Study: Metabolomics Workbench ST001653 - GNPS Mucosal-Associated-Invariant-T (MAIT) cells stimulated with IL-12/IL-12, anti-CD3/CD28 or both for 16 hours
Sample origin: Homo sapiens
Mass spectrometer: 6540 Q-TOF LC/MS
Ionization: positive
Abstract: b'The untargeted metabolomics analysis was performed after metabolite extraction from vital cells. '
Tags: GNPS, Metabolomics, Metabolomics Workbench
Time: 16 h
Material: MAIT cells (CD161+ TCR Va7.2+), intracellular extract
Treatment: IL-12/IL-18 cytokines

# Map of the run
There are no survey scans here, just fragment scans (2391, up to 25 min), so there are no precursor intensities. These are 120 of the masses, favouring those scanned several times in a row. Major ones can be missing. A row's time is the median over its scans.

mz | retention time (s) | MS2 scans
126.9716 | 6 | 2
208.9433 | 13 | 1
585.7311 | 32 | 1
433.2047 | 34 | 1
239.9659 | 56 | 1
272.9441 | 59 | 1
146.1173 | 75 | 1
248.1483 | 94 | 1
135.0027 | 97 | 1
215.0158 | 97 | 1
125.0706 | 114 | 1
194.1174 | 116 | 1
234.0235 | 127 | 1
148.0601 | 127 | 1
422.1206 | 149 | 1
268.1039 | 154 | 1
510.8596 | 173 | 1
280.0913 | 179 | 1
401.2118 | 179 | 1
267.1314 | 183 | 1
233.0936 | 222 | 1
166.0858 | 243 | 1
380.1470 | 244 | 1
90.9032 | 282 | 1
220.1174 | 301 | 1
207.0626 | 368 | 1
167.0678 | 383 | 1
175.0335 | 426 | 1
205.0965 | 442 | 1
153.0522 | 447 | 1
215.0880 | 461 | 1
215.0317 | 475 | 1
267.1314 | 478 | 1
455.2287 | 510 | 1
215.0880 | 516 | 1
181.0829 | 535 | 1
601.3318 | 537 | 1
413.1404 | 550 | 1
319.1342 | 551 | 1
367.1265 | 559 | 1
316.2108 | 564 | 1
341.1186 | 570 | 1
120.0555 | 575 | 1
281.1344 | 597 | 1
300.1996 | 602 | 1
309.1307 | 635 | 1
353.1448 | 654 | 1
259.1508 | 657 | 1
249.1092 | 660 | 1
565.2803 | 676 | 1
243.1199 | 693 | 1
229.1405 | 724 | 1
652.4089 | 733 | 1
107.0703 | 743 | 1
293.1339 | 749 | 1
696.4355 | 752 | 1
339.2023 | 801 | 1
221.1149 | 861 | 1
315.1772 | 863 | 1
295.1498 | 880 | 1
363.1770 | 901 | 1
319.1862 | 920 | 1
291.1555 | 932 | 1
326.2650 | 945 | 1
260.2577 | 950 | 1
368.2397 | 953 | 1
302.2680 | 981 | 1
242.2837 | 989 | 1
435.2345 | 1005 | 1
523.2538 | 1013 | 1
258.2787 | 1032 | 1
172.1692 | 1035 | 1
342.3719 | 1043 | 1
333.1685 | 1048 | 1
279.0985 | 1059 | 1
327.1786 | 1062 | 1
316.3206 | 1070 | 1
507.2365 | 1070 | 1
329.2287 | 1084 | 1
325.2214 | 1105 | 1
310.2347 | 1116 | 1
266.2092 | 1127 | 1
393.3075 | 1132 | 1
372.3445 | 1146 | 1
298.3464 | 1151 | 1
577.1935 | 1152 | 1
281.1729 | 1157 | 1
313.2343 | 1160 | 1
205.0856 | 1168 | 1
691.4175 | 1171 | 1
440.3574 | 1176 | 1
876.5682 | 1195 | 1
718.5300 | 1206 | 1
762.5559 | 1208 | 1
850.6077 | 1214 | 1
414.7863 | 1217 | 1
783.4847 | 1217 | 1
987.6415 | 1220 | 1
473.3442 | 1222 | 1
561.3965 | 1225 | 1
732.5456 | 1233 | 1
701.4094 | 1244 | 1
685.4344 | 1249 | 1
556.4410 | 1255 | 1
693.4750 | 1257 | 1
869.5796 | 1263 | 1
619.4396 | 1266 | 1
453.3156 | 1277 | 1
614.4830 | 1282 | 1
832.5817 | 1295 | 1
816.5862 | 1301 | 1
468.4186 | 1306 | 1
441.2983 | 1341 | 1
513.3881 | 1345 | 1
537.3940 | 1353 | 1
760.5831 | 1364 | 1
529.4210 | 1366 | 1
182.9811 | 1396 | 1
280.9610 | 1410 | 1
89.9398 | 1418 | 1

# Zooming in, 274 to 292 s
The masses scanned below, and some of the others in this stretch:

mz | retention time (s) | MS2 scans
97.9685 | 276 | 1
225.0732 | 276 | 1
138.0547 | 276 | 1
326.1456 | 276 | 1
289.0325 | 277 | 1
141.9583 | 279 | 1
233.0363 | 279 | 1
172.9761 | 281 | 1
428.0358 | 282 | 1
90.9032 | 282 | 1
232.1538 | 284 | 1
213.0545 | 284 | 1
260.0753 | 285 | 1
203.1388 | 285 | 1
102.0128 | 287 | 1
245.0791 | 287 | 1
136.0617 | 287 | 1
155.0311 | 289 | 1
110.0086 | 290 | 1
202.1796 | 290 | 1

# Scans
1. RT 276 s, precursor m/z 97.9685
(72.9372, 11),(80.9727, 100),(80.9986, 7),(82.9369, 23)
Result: Reads as inorganic or metal-containing ion.

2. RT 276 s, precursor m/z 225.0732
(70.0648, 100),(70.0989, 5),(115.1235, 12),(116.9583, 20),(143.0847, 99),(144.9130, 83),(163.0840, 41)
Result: Small ions: 70.0648 C4H8N+. No confident formula. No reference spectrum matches.

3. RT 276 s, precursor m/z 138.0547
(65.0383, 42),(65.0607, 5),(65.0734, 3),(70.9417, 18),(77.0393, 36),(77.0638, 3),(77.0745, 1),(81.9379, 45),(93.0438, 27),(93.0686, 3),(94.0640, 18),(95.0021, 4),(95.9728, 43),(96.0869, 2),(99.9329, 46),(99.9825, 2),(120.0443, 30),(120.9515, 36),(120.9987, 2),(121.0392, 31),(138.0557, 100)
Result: Composition C7H8NO2+; not identified further. Some main peaks are unassigned, so the spectrum may be mixed.

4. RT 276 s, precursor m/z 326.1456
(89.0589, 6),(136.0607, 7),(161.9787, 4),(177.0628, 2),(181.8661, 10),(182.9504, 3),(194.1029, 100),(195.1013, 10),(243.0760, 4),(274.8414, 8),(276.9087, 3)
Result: Likely formula C13H19N5O5 ([M+H]+, ion C13H20N5O5+). Likely class: Purine nucleosides.
Ranked candidates for C13H19N5O5 [M+H]+: OCCCNc1ncnc2c1ncn2C1OC(CO)C(O)C1O (0.11) | CC(CO)Nc1ncnc2c1ncn2C1OC(CO)C(O)C1O (0.11) | CC(O)CNc1ncnc2c1ncn2C1OC(CO)C(O)C1O (0.04) | none of these (0.74)
Peak formulas, by exact mass: 194.1029 C8H12N5O+ | 89.0589 C4H9O2+

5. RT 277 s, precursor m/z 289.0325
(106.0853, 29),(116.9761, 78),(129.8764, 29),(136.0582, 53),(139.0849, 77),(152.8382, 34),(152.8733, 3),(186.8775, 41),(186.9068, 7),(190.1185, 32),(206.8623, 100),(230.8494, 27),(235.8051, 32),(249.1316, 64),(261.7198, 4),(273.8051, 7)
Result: Reads as inorganic or metal-containing ion.

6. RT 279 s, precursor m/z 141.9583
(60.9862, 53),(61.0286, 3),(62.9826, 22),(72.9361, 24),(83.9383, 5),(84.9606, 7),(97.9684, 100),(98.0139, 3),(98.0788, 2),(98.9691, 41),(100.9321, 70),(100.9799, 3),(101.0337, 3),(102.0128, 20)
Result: Reads as inorganic or metal-containing ion.

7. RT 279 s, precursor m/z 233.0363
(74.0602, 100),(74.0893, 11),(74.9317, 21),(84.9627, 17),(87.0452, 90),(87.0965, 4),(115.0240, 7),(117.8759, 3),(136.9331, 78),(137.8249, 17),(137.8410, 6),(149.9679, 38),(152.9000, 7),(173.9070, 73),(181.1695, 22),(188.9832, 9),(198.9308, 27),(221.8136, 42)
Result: Reads as inorganic or metal-containing ion.

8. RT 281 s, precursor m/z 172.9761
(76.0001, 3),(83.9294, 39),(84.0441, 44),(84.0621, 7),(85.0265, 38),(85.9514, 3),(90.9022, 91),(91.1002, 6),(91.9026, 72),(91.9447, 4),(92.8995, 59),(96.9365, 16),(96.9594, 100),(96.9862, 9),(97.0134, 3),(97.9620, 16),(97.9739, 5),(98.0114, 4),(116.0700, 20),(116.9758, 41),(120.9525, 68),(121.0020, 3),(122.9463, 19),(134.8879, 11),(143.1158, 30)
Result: Reads as inorganic or metal-containing ion.

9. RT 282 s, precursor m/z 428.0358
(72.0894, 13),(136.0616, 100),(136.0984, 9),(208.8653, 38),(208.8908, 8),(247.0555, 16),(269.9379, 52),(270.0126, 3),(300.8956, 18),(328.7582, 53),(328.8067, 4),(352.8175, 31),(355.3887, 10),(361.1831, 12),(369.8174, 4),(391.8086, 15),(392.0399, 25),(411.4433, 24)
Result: Tentatively Adenosine 3',5'-diphosphate, Nc1ncnc2c1ncn2C1OC(COP(=O)(O)O)C(OP(=O)(O)O)C1O or a related isomer (C10H15N5O10P2, [M+H]+). Some main peaks are unassigned, so the spectrum may be mixed.

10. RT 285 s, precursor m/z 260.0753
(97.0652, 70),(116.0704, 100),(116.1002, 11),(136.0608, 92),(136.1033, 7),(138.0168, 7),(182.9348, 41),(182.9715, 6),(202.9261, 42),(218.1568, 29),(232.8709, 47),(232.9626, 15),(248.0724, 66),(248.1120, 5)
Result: Small ions: 116.0704 C5H10NO2+, 97.0652 C6H9O+. Ranked ion formulas (unconfirmed): C10H14NO7+ 0.24. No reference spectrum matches.

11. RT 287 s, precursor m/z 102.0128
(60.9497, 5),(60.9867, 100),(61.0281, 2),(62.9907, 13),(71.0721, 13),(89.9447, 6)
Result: Reads as inorganic or metal-containing ion. A better scan would help confirm this.

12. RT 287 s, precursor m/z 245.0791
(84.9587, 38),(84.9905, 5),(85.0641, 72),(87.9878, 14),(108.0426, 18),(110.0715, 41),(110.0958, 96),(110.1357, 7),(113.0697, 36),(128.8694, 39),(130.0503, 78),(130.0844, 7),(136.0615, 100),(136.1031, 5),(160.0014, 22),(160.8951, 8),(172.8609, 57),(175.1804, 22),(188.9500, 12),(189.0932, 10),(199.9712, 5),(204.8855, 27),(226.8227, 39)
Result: Small ions: 130.0503 C5H8NO3+, 110.0958 C7H12N+. No confident formula. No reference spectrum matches.

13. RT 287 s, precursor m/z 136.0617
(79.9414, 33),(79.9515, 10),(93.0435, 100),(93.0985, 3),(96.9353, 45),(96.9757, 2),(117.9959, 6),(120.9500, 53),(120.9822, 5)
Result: Best ion formula, uncertain: C5H6N5+. Some main peaks are unassigned, so the spectrum may be mixed.

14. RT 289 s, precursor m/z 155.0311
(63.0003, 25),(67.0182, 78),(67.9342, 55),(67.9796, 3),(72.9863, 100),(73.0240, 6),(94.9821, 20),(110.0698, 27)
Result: Reads as inorganic or metal-containing ion. A better scan would help confirm this.

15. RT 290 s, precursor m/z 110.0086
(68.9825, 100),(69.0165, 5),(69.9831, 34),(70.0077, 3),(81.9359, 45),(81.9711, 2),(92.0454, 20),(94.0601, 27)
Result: Reads as inorganic or metal-containing ion.

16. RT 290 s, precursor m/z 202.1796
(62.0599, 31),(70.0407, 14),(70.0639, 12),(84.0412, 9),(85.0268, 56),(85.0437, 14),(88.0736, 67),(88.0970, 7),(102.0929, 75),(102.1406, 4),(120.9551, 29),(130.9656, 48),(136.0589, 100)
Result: Likely formula C11H23NO2 ([M+H]+, ion C11H24NO2+). Some main peaks are unassigned, so the spectrum may be mixed.

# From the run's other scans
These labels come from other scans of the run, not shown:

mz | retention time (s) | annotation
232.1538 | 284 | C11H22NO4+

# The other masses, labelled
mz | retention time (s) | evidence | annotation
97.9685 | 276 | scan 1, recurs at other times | probably an inorganic or metal-containing ion (perhaps background, or a peak's tail)
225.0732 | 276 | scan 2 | no label
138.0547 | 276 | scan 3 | probably C7H8NO2+ (the spectrum may be mixed)
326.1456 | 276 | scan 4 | probably C13H19N5O5 [M+H]+
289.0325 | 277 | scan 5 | probably an inorganic or metal-containing ion
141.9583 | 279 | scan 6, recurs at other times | probably an inorganic or metal-containing ion (perhaps background, or a peak's tail)
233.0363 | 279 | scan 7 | probably an inorganic or metal-containing ion
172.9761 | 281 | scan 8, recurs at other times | probably an inorganic or metal-containing ion (perhaps background, or a peak's tail)
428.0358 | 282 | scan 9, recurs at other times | tentatively Adenosine 3',5'-diphosphate or an isomer, C10H15N5O10P2 [M+H]+ (the spectrum may be mixed) (perhaps background, or a peak's tail)
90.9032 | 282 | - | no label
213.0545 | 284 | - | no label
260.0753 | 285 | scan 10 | no label
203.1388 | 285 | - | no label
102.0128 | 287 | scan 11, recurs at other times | probably an inorganic or metal-containing ion (perhaps background, or a peak's tail)
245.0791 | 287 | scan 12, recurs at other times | no label (perhaps background, or a peak's tail)
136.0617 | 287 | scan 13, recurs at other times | tentatively C5H6N5+ (the spectrum may be mixed) (perhaps background, or a peak's tail)
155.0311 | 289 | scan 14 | probably an inorganic or metal-containing ion
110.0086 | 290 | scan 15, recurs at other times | probably an inorganic or metal-containing ion (perhaps background, or a peak's tail)
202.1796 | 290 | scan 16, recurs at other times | probably C11H23NO2 [M+H]+ (the spectrum may be mixed) (perhaps background, or a peak's tail)